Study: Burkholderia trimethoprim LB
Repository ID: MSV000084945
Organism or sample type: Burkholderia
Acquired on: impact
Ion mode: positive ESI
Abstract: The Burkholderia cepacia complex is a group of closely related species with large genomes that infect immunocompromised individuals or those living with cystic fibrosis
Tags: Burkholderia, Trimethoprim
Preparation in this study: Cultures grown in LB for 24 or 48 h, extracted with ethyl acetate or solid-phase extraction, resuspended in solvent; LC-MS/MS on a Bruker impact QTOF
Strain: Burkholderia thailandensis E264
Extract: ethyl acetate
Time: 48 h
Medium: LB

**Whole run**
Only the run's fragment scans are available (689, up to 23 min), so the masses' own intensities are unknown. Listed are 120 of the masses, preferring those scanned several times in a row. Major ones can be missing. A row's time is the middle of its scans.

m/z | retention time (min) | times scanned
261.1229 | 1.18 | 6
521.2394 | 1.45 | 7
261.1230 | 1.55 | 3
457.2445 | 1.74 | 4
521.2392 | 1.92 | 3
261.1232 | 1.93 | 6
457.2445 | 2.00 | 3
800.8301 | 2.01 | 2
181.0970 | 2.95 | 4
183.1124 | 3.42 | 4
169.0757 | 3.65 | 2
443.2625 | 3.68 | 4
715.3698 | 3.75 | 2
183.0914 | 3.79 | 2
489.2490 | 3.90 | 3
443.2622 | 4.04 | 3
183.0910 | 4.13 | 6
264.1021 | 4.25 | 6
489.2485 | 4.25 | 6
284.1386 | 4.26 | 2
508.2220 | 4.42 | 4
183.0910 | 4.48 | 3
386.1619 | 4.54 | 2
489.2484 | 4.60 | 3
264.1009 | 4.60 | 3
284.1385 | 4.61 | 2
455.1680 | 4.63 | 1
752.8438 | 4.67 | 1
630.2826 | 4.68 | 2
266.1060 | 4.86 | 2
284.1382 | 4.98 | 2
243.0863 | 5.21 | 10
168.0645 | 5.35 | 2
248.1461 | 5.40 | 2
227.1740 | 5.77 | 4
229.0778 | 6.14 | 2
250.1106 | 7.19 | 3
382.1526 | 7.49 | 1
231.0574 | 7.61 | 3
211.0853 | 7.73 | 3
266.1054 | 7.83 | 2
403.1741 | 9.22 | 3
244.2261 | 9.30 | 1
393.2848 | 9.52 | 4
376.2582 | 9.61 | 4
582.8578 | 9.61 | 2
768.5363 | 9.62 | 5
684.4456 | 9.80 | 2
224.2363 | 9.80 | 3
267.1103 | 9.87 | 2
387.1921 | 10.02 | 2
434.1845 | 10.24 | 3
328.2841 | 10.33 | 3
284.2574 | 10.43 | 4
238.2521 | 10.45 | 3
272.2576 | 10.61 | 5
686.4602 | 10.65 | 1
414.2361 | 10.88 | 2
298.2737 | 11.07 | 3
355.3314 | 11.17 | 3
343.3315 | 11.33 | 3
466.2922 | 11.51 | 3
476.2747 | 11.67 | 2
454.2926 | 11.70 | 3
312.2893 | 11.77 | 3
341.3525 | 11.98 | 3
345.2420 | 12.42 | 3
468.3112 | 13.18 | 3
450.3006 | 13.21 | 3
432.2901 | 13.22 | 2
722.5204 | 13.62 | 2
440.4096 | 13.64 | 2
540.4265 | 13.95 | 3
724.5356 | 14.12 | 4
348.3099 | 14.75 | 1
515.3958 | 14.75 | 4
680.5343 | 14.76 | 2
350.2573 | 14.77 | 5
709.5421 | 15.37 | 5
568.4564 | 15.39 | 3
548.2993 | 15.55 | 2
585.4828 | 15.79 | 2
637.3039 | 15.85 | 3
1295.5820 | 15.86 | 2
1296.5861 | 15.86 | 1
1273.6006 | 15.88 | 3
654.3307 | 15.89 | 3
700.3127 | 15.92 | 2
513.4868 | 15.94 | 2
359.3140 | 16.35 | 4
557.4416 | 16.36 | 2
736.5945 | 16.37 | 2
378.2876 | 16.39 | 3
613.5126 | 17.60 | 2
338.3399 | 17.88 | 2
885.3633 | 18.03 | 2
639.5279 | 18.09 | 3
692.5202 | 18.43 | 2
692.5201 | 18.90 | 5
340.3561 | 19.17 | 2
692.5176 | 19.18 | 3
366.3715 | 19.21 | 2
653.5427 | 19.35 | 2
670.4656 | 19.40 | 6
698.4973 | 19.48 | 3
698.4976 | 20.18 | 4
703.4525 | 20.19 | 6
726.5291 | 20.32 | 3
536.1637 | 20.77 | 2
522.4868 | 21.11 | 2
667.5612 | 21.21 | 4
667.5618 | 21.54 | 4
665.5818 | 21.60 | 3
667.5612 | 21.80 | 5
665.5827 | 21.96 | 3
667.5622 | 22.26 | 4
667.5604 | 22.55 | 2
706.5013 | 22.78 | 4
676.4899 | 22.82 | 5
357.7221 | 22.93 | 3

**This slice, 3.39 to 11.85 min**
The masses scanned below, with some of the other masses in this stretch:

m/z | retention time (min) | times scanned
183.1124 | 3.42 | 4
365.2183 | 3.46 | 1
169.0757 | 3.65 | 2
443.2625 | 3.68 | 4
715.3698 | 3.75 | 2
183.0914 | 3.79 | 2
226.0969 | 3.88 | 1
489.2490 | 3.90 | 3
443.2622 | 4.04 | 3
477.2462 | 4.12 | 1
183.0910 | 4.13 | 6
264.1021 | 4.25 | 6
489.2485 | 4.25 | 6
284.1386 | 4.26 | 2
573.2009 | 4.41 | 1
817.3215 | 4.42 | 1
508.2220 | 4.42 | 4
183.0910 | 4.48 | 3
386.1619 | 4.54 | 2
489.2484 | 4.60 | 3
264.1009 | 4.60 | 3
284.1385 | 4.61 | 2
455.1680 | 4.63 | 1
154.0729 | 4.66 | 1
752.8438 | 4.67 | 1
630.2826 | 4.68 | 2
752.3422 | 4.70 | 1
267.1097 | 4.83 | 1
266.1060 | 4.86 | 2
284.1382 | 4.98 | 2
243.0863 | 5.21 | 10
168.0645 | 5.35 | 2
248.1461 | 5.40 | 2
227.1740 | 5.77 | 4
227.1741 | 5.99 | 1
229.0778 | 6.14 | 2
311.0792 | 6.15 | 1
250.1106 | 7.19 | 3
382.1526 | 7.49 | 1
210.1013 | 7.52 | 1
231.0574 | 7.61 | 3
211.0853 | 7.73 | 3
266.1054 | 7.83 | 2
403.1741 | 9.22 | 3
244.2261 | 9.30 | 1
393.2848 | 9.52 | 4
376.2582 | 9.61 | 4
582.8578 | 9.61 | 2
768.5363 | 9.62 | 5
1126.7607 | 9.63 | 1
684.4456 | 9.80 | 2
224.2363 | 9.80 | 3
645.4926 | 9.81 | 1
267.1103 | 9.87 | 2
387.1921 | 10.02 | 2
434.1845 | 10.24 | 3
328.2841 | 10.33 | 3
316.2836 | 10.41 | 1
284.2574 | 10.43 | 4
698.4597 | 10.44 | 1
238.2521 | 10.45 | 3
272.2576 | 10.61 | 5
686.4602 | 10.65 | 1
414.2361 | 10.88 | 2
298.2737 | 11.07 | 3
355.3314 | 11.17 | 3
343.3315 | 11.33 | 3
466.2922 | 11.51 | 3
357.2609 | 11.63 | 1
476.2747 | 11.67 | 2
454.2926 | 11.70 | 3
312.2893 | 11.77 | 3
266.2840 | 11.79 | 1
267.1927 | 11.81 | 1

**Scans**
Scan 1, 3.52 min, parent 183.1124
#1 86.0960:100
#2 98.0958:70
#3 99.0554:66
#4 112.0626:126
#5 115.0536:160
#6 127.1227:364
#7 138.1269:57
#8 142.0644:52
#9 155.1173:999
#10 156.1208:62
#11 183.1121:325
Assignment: Likely formula C9H14N2O2 ([M+H]+, ion C9H15N2O2+). Estimated probability 0.79.
Chance of each structure for C9H14N2O2 [M+H]+: Cyclo(dehydroala-Leu), C=C1NC(=O)C(CC(C)C)NC1=O 0.25 | Brevibactin B, CC=C1NC(=O)C(C(C)C)NC1=O 0.04 | something else 0.71
Peaks: 86.0960: C5H12N+ | 98.0958: C6H12N+ | 99.0554: C4H7N2O+ | 127.1227: C7H15N2+ | 155.1173: C8H15N2O+ | 183.1121: precursor

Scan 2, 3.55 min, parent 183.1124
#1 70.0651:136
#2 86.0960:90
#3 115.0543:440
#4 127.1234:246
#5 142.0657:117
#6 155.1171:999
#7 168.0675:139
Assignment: Likely formula C9H14N2O2 ([M+H]+, ion C9H15N2O2+). Estimated probability 0.77.
Chance of each structure for C9H14N2O2 [M+H]+: Cyclo(dehydroala-Leu), C=C1NC(=O)C(CC(C)C)NC1=O 0.25 | Brevibactin B, CC=C1NC(=O)C(C(C)C)NC1=O 0.04 | something else 0.71
Peaks: 70.0651: C4H8N+ | 86.0960: C5H12N+ | 127.1234: C7H15N2+ | 155.1171: C8H15N2O+

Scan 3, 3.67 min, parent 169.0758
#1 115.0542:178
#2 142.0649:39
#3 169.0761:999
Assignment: Tentatively Norharman, c1ccc2c(c1)[nH]c1cnccc12 (C11H8N2, [M+H]+). Estimated probability 0.54.
Chance of each structure for C11H8N2 [M+H]+: Norharman, c1ccc2c(c1)[nH]c1cnccc12 0.54 | 5-Carboline, c1ccc2c(c1)[nH]c1ccncc12 0.04 | something else 0.42
Peaks: 115.0542: C9H7+ | 142.0649: C10H8N+ | 169.0761: precursor

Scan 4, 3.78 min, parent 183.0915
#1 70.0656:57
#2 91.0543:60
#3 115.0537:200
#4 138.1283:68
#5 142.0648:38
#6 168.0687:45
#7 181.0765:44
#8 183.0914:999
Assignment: [M+H]+ of C12H10N2, probably Harman, Cc1nccc2c1[nH]c1ccccc12. Estimated probability 0.83.
Chance of each structure for C12H10N2 [M+H]+: Harman, Cc1nccc2c1[nH]c1ccccc12 0.83 | something else 0.17
Peaks: 91.0543: C7H7+ | 115.0537: C9H7+ | 142.0648: C10H8N+ | 183.0914: precursor

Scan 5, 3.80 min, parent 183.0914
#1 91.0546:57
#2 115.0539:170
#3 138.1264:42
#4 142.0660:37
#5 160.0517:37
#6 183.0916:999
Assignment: [M+H]+ of C12H10N2, probably Harman, Cc1nccc2c1[nH]c1ccccc12. Estimated probability 0.72.
Chance of each structure for C12H10N2 [M+H]+: Harman, Cc1nccc2c1[nH]c1ccccc12 0.72 | something else 0.28
Peaks: 91.0546: C7H7+ | 115.0539: C9H7+ | 142.0660: C10H8N+ | 183.0916: precursor

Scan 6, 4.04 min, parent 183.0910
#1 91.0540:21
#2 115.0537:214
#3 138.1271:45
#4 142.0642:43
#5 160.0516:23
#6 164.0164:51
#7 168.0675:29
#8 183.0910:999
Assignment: [M+H]+ of C12H10N2, probably Harman, Cc1nccc2c1[nH]c1ccccc12. Estimated probability 0.88.
Chance of each structure for C12H10N2 [M+H]+: Harman, Cc1nccc2c1[nH]c1ccccc12 0.88 | something else 0.12
Peaks: 91.0540: C7H7+ | 115.0537: C9H7+ | 142.0642: C10H8N+ | 183.0910: precursor

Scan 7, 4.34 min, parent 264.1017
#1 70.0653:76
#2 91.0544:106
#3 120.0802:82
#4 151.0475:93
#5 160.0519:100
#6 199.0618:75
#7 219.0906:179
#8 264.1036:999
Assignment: Best ion formula, uncertain: C17H14NO2+. A better scan would help confirm this.

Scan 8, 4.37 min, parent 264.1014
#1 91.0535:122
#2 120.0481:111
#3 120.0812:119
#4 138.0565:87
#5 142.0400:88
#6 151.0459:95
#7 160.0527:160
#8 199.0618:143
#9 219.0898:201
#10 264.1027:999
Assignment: Best ion formula, uncertain: C17H14NO2+. A better scan would help confirm this.

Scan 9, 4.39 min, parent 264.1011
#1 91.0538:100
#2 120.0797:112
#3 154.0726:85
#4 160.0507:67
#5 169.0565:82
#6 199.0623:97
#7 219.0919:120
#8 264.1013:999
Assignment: Best ion formula, uncertain: C17H14NO2+. A better scan would help confirm this.

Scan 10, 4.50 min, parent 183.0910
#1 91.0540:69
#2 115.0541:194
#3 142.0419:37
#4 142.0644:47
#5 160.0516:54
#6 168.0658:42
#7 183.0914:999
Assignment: [M+H]+ of C12H10N2, probably Harman, Cc1nccc2c1[nH]c1ccccc12. Estimated probability 0.86. Class: Harmala alkaloids.
Chance of each structure for C12H10N2 [M+H]+: Harman, Cc1nccc2c1[nH]c1ccccc12 0.86 | something else 0.14
Peaks: 91.0540: C7H7+ | 115.0541: C9H7+ | 142.0644: C10H8N+ | 183.0914: precursor

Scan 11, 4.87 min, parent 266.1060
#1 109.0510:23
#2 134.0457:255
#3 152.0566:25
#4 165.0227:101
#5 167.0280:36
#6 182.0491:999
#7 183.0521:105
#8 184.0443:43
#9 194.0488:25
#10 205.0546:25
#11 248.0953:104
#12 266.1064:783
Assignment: [M+H]+ of C11H15N5OS, probably CSc1nc(NCC=C(C)CO)c2[nH]cnc2n1. Estimated probability 0.73.
Chance of each structure for C11H15N5OS [M+H]+: CSc1nc(NCC=C(C)CO)c2[nH]cnc2n1 0.73 | something else 0.27
Peaks: 134.0457: C5H4N5+ | 165.0227: C6H5N4S+ | 182.0491: C6H8N5S+ | 248.0953: C11H14N5S+ | 266.1064: precursor

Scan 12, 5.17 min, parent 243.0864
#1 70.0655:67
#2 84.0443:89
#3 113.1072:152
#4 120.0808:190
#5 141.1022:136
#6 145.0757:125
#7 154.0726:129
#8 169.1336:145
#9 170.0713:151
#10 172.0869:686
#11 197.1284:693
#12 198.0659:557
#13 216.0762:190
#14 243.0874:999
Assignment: [M+H]+ of C12H10N4O2: lumichrome, Cc1cc2nc3[nH]c(=O)[nH]c(=O)c3nc2cc1C. Estimated probability 0.96. Class: Pteridines and derivatives.
Chance of each structure for C12H10N4O2 [M+H]+: lumichrome, Cc1cc2nc3[nH]c(=O)[nH]c(=O)c3nc2cc1C 0.96 | something else 0.04
Peaks: 84.0443: C4H6NO+ | 145.0757: C9H9N2+ | 170.0713: C10H8N3+ | 172.0869: C10H10N3+ | 198.0659: C11H8N3O+ | 216.0762: C11H10N3O2+ | 243.0874: precursor

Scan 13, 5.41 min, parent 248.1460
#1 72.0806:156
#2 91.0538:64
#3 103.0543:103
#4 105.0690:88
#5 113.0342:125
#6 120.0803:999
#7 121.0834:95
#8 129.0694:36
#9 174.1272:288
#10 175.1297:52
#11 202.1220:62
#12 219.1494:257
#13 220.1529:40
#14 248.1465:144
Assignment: Low-mass fragments fit 120.0803 C8H10N+, 103.0543 C8H7+, 91.0538 C7H7+, 72.0806 C4H10N+. Possible markers: 120.0803 (phenylalanine immonium). Ranked ion formulas (unconfirmed): C15H22NS+, score 0.40. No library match.

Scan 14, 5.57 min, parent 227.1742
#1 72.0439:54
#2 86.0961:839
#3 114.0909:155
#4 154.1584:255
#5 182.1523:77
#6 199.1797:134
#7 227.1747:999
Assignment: Tentatively Cyclo(L-leucyl-leucyl), CC(C)CC1NC(=O)C(CC(C)C)NC1=O or a related isomer (C12H22N2O2, [M+H]+). Estimated probability 0.51. Class: Carboxylic acids and derivatives.
Peaks: 72.0439: C3H6NO+ | 86.0961: C5H12N+ | 114.0909: C6H12NO+ | 154.1584: C10H20N+ | 182.1523: C11H20NO+ | 199.1797: C11H23N2O+ | 227.1747: precursor

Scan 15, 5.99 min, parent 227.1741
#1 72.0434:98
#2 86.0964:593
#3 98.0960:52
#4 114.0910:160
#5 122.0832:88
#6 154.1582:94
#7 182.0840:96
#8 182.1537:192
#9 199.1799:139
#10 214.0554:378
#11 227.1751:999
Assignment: Tentatively Cyclo(L-leucyl-leucyl), CC(C)CC1NC(=O)C(CC(C)C)NC1=O or a related isomer (C12H22N2O2, [M+H]+). Estimated probability 0.68. Class: Carboxylic acids and derivatives.
Peaks: 72.0434: C3H6NO+ | 86.0964: C5H12N+ | 98.0960: C6H12N+ | 114.0910: C6H12NO+ | 154.1582: C10H20N+ | 182.1537: C11H20NO+ | 199.1799: C11H23N2O+ | 227.1751: precursor

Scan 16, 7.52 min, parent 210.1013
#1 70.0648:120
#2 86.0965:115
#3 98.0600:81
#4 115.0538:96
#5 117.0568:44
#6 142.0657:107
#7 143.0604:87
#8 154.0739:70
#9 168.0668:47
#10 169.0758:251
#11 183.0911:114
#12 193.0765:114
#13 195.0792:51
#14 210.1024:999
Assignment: The ion is C13H12N3+. Estimated probability 1.00.
Peaks: 115.0538: C9H7+ | 142.0657: C10H8N+ | 143.0604: C9H7N2+ | 169.0758: C11H9N2+ | 183.0911: C12H11N2+ | 193.0765: C13H9N2+ | 210.1024: precursor

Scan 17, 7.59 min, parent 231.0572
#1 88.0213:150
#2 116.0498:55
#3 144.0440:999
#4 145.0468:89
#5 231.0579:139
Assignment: Tentatively 3-(4,5-dihydro-1,3-thiazole-2-carbonyl)-1H-indole, O=C(C1=NCCS1)c1c[nH]c2ccccc12 (C12H10N2OS, [M+H]+). Estimated probability 0.56.
Chance of each structure for C12H10N2OS [M+H]+: 3-(4,5-dihydro-1,3-thiazole-2-carbonyl)-1H-indole, O=C(C1=NCCS1)c1c[nH]c2ccccc12 0.56 | something else 0.44
Peaks: 88.0213: C3H6NS+ | 116.0498: C8H6N+ | 144.0440: C9H6NO+ | 231.0579: precursor

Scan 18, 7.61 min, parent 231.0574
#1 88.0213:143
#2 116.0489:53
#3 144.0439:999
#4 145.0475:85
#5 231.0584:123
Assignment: Tentatively 3-(4,5-dihydro-1,3-thiazole-2-carbonyl)-1H-indole, O=C(C1=NCCS1)c1c[nH]c2ccccc12 (C12H10N2OS, [M+H]+). Estimated probability 0.56. Class: Indoles and derivatives.
Chance of each structure for C12H10N2OS [M+H]+: 3-(4,5-dihydro-1,3-thiazole-2-carbonyl)-1H-indole, O=C(C1=NCCS1)c1c[nH]c2ccccc12 0.56 | something else 0.44
Peaks: 88.0213: C3H6NS+ | 116.0489: C8H6N+ | 144.0439: C9H6NO+ | 231.0584: precursor

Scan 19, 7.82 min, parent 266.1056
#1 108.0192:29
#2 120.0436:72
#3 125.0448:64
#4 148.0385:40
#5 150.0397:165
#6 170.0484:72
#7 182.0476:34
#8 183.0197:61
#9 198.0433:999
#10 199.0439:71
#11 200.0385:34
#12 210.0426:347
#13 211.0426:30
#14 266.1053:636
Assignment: Likely formula C11H15N5OS ([M+H]+, ion C11H16N5OS+). Estimated probability 0.95.
Chance of each structure for C11H15N5OS [M+H]+: CSc1nc(NCC=C(C)C)c2[nH]c(=O)[nH]c2n1 (in silico) 0.14 | something else 0.86
Peaks: 120.0436: C7H6NO+ | 125.0448: C4H5N4O+ | 150.0397: C5H4N5O+ | 170.0484: C5H8N5S+ | 198.0433: C6H8N5OS+ | 210.0426: C7H8N5OS+ | 266.1053: precursor

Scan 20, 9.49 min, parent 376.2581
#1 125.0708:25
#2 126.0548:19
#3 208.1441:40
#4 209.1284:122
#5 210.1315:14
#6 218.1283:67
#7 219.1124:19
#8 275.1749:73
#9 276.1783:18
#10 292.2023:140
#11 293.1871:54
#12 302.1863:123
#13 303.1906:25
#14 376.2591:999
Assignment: [M+H]+ of C21H33N3O3, probably CC(C)(C)C(=O)Nc1cc(NC(=O)C(C)(C)C)cc(NC(=O)C(C)(C)C)c1. Estimated probability 0.71.
Chance of each structure for C21H33N3O3 [M+H]+: CC(C)(C)C(=O)Nc1cc(NC(=O)C(C)(C)C)cc(NC(=O)C(C)(C)C)c1 0.71 | something else 0.29
Peaks: 125.0708: C6H9N2O+ | 126.0548: C6H8NO2+ | 208.1441: C11H18N3O+ | 209.1284: C11H17N2O2+ | 218.1283: C12H16N3O+ | 219.1124: C12H15N2O2+ | 275.1749: C16H23N2O2+ | 292.2023: C16H26N3O2+ | 293.1871: C16H25N2O3+ | 302.1863: C17H24N3O2+ | 376.2591: precursor

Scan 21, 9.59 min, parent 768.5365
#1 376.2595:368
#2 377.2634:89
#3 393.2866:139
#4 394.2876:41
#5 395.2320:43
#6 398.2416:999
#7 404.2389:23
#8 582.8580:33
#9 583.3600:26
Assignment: Appears at about the same time as scan 20, and together they fit one molecule, C21H33N3O3, as [M+H]+ there and [2M+NH4]+ here. Tentatively CC(C)(C)C(=O)Nc1cc(NC(=O)C(C)(C)C)cc(NC(=O)C(C)(C)C)c1 (C21H33N3O3, [2M+NH4]+). Another ion of the same compound would help confirm this. Estimated probability 0.61.
Peaks: 376.2595: C21H34N3O3+ | 395.2320: C24H31N2O3+

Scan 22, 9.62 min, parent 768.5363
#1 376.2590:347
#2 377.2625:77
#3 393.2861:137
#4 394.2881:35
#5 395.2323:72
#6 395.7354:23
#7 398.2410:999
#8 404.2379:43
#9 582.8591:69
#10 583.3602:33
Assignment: Elutes with scan 20, and together they fit one molecule, C21H33N3O3, as [M+H]+ there and [2M+NH4]+ here. So this ion is probably C42H70N7O6+.
Peaks: 376.2590: C21H34N3O3+ | 393.2861: C21H37N4O3+ | 395.2323: C24H31N2O3+

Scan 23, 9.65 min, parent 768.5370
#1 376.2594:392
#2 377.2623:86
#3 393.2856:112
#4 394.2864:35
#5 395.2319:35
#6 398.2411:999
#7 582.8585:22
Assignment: Elutes with scan 20, and together they fit one molecule, C21H33N3O3, as [M+H]+ there and [2M+NH4]+ here. Tentatively CC(C)(C)C(=O)Nc1cc(NC(=O)C(C)(C)C)cc(NC(=O)C(C)(C)C)c1 (C21H33N3O3, [2M+NH4]+). Another ion of the same compound would help confirm this. Estimated probability 0.54.
Peaks: 376.2594: C21H34N3O3+ | 393.2856: C21H37N4O3+

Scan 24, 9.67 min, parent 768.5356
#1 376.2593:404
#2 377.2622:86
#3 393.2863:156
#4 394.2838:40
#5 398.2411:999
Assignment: Appears at about the same time as scan 20, and the two masses fit one molecule, C21H33N3O3, as [M+H]+ there and [2M+NH4]+ here. Tentatively CC(C)(C)C(=O)Nc1cc(NC(=O)C(C)(C)C)cc(NC(=O)C(C)(C)C)c1 (C21H33N3O3, [2M+NH4]+). Another ion of the same compound would help confirm this. Estimated probability 0.65.
Peaks: 376.2593: C21H34N3O3+

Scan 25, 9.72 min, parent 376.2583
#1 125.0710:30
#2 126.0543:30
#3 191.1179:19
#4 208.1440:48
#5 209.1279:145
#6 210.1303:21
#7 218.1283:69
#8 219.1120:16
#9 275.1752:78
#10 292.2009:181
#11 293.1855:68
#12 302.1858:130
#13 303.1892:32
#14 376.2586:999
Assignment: [M+H]+ of C21H33N3O3, probably CC(C)(C)C(=O)Nc1cc(NC(=O)C(C)(C)C)cc(NC(=O)C(C)(C)C)c1. Estimated probability 0.71.
Chance of each structure for C21H33N3O3 [M+H]+: CC(C)(C)C(=O)Nc1cc(NC(=O)C(C)(C)C)cc(NC(=O)C(C)(C)C)c1 0.71 | something else 0.29
Peaks: 125.0710: C6H9N2O+ | 126.0543: C6H8NO2+ | 191.1179: C11H15N2O+ | 208.1440: C11H18N3O+ | 209.1279: C11H17N2O2+ | 218.1283: C12H16N3O+ | 219.1120: C12H15N2O2+ | 275.1752: C16H23N2O2+ | 292.2009: C16H26N3O2+ | 293.1855: C16H25N2O3+ | 302.1858: C17H24N3O2+ | 376.2586: precursor

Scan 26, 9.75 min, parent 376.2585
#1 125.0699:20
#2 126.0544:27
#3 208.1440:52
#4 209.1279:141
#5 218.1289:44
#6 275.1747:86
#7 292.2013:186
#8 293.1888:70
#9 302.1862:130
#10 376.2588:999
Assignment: [M+H]+ of C21H33N3O3, probably CC(C)(C)C(=O)Nc1cc(NC(=O)C(C)(C)C)cc(NC(=O)C(C)(C)C)c1. Estimated probability 0.70.
Chance of each structure for C21H33N3O3 [M+H]+: CC(C)(C)C(=O)Nc1cc(NC(=O)C(C)(C)C)cc(NC(=O)C(C)(C)C)c1 0.70 | something else 0.30
Peaks: 125.0699: C6H9N2O+ | 126.0544: C6H8NO2+ | 208.1440: C11H18N3O+ | 209.1279: C11H17N2O2+ | 218.1289: C12H16N3O+ | 275.1747: C16H23N2O2+ | 292.2013: C16H26N3O2+ | 302.1862: C17H24N3O2+ | 376.2588: precursor

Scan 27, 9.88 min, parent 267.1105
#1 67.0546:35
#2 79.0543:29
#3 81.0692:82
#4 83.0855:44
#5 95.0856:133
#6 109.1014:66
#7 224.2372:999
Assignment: Low-mass fragments fit 109.1014 C8H13+, 95.0856 C7H11+. No confident formula. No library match.

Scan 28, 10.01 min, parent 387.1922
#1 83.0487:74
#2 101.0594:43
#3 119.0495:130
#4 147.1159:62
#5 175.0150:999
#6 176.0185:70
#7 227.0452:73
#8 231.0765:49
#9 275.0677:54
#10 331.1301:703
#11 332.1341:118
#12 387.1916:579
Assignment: Best ion formula, uncertain: C19H32O6P+. Estimated probability 0.66.
Chance of each structure for C19H31O6P [M+H]+: CC(C)(C)c1ccc(OP2(=O)OCC(CO)(CO)CO2)c(C(C)(C)C)c1 (in silico) 0.18 | something else 0.82
Peaks: 83.0487: C5H7O+ | 101.0594: C5H9O2+ | 119.0495: C8H7O+ | 147.1159: C11H15+ | 175.0150: C6H8O4P+ | 227.0452: C10H12O4P+ | 231.0765: C10H16O4P+ | 275.0677: C11H16O6P+ | 331.1301: C15H24O6P+ | 387.1916: precursor

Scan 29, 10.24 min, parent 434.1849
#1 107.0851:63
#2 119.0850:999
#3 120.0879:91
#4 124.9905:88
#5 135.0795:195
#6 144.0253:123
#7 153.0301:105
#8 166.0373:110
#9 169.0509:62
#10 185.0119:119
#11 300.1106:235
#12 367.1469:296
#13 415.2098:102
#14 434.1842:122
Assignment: Low-mass fragments fit 119.0850 C9H11+, 107.0851 C8H11+. No confident formula. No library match.

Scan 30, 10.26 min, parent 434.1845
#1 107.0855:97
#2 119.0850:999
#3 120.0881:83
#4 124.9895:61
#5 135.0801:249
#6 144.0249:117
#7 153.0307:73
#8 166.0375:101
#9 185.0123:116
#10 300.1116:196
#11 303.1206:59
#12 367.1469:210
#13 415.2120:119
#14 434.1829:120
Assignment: Low-mass fragments fit 119.0850 C9H11+, 107.0855 C8H11+. No confident formula. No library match.

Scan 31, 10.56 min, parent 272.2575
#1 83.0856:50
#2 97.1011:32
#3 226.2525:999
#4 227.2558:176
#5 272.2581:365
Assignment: Tentatively 2-aminohexadecanoic acid, CCCCCCCCCCCCCCC(N)C(=O)O or a related isomer (C16H33NO2, [M+H]+). Estimated probability 0.53.
Peaks: 83.0856: C6H11+ | 226.2525: C15H32N+ | 272.2581: precursor

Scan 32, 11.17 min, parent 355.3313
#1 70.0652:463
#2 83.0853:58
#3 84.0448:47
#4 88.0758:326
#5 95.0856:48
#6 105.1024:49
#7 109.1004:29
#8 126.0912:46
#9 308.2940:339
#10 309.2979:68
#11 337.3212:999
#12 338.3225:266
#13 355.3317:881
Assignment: Likely formula C21H42N2O2 ([M+H]+, ion C21H43N2O2+). Estimated probability 0.72.
Peaks: 70.0652: C4H8N+ | 83.0853: C6H11+ | 84.0448: C4H6NO+ | 88.0758: C4H10NO+ | 95.0856: C7H11+ | 105.1024: C4H13N2O+ | 126.0912: C7H12NO+ | 308.2940: C20H38NO+ | 337.3212: C21H41N2O+ | 355.3317: precursor

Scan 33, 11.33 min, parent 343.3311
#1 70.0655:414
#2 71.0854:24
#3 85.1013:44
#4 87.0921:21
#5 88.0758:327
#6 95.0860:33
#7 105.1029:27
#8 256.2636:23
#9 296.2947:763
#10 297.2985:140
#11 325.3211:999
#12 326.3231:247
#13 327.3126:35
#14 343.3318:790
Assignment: Likely formula C20H42N2O2 ([M+H]+, ion C20H43N2O2+). Estimated probability 0.94.
Peaks: 70.0655: C4H8N+ | 85.1013: C6H13+ | 88.0758: C4H10NO+ | 296.2947: C19H38NO+ | 325.3211: C20H41N2O+ | 343.3318: precursor

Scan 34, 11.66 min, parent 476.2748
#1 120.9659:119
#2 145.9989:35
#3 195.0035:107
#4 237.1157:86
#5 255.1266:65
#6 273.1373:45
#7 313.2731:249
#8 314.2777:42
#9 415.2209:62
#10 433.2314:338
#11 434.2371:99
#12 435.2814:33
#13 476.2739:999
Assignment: A weak lead: LPE 16:0, C21H44NO7P, [M+Na]+. Estimated probability 0.59.
Peaks: 145.9989: C4H5NO3P+ | 313.2731: C19H37O3+ | 415.2209: C19H37NaO6P+ | 433.2314: C19H39NaO7P+ | 476.2739: precursor

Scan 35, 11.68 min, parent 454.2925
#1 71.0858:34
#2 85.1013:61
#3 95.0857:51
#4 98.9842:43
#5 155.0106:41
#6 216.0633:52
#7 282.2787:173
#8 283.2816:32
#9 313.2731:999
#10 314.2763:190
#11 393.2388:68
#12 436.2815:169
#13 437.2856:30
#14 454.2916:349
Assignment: Elutes with scan 34, and the two masses fit one molecule, C21H44NO7P, as [M+Na]+ there and [M+H]+ here. [M+H]+ of LPE 16:0, C21H44NO7P (rule-based lipid annotation).
Peaks: 85.1013: C6H13+ | 95.0857: C7H11+ | 98.9842: H4O4P+ | 155.0106: C3H8O5P+ | 216.0633: C5H15NO6P+ | 282.2787: C18H36NO+ | 313.2731: C19H37O3+ | 393.2388: C19H38O6P+ | 436.2815: C21H43NO6P+ | 454.2916: precursor

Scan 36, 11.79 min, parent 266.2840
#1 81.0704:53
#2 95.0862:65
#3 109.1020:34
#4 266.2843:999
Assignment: The ion is C18H36N+. Estimated probability 1.00.
Peaks: 81.0704: C6H9+ | 95.0862: C7H11+ | 109.1020: C8H13+ | 266.2843: precursor

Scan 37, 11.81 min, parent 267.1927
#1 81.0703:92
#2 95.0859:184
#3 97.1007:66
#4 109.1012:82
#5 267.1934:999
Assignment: The ion is C16H27O3+. Estimated probability 0.97.
Peaks: 81.0703: C6H9+ | 95.0859: C7H11+ | 97.1007: C7H13+ | 109.1012: C8H13+ | 267.1934: precursor

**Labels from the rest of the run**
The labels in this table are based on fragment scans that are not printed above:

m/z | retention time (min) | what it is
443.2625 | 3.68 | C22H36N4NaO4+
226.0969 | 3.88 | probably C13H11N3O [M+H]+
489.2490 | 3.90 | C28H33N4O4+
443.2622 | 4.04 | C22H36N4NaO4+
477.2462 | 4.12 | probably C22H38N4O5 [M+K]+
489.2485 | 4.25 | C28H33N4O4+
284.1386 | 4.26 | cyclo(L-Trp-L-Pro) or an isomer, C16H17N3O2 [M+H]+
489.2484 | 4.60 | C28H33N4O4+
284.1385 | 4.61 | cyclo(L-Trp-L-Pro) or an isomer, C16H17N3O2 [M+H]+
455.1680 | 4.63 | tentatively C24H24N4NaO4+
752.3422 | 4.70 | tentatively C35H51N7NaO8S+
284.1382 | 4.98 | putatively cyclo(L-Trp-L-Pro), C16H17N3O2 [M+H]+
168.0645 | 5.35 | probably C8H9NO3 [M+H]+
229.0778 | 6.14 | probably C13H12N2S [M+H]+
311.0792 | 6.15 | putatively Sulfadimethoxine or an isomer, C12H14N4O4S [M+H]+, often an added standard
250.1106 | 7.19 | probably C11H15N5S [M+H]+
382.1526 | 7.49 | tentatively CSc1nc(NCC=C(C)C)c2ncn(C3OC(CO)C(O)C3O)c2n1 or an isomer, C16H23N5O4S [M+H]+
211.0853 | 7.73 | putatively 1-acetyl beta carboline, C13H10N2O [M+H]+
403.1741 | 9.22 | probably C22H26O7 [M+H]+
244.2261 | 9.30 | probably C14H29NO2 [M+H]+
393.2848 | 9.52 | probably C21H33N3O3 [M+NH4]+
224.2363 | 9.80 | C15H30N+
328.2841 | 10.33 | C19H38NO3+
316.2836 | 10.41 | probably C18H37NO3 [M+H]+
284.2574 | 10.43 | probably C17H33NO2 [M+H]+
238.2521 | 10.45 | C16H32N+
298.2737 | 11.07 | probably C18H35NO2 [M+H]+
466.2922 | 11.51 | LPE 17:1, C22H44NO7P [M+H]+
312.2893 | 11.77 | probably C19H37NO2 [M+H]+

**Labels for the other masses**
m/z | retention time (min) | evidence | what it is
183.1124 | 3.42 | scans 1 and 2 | probably C9H14N2O2 [M+H]+
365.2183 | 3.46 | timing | probably [2M+H]+ of the molecule that gives 183.1124 (C9H14N2O2)
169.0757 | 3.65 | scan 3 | tentatively Norharman, C11H8N2 [M+H]+
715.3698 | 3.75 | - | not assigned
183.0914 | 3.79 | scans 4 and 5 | likely Harman, C12H10N2 [M+H]+
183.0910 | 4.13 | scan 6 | likely Harman, C12H10N2 [M+H]+
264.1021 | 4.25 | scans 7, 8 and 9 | tentatively C17H14NO2+
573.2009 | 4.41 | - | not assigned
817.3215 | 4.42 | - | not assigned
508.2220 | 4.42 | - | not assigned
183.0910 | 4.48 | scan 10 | likely Harman, C12H10N2 [M+H]+
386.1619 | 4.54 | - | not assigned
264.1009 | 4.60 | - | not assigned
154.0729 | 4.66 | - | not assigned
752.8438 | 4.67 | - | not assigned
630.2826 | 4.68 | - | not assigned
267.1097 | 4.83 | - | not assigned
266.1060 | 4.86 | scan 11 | likely CSc1nc(NCC=C(C)CO)c2[nH]cnc2n1, C11H15N5OS [M+H]+
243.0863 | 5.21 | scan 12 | lumichrome, C12H10N4O2 [M+H]+
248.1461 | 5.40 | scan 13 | not assigned
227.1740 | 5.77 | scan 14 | tentatively Cyclo(L-leucyl-leucyl) or an isomer, C12H22N2O2 [M+H]+
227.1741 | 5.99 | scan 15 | tentatively Cyclo(L-leucyl-leucyl) or an isomer, C12H22N2O2 [M+H]+
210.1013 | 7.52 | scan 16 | C13H12N3+
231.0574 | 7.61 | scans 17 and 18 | tentatively 3-(4,5-dihydro-1,3-thiazole-2-carbonyl)-1H-indole, C12H10N2OS [M+H]+
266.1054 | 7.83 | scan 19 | probably C11H15N5OS [M+H]+
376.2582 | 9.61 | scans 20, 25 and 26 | likely CC(C)(C)C(=O)Nc1cc(NC(=O)C(C)(C)C)cc(NC(=O)C(C)(C)C)c1, C21H33N3O3 [M+H]+, usually a lab contaminant
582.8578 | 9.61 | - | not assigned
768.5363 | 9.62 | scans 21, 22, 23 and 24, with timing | probably [2M+NH4]+ of the molecule that gives 376.2582 (C21H33N3O3), usually a lab contaminant
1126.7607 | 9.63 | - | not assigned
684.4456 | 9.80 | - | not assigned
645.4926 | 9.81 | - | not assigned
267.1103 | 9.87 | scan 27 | not assigned
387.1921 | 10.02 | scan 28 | tentatively C19H32O6P+
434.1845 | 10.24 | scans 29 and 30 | not assigned
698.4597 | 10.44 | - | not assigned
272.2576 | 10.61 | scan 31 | tentatively 2-aminohexadecanoic acid or an isomer, C16H33NO2 [M+H]+
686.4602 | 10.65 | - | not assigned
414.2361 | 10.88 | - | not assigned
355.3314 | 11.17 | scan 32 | probably C21H42N2O2 [M+H]+
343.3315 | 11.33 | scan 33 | probably C20H42N2O2 [M+H]+
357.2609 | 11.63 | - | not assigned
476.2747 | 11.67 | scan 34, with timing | probably [M+Na]+ of the molecule that gives 454.2926 (LPE 16:0)
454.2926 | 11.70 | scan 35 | LPE 16:0, C21H44NO7P [M+H]+
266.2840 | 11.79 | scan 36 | C18H36N+
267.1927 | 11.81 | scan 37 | C16H27O3+

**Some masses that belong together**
- At 3.42 min, 2 masses probably come from one molecule, C9H14N2O2: 183.1124 [M+H]+ and 365.2183 [2M+H]+.
- At 9.61 min, 2 masses probably come from one molecule, likely CC(C)(C)C(=O)Nc1cc(NC(=O)C(C)(C)C)cc(NC(=O)C(C)(C)C)c1 (C21H33N3O3), usually a lab contaminant: 376.2582 [M+H]+ and 768.5363 [2M+NH4]+.
- At 11.70 min, 2 masses probably come from one molecule, LPE 16:0 (C21H44NO7P): 454.2926 [M+H]+ and 476.2747 [M+Na]+.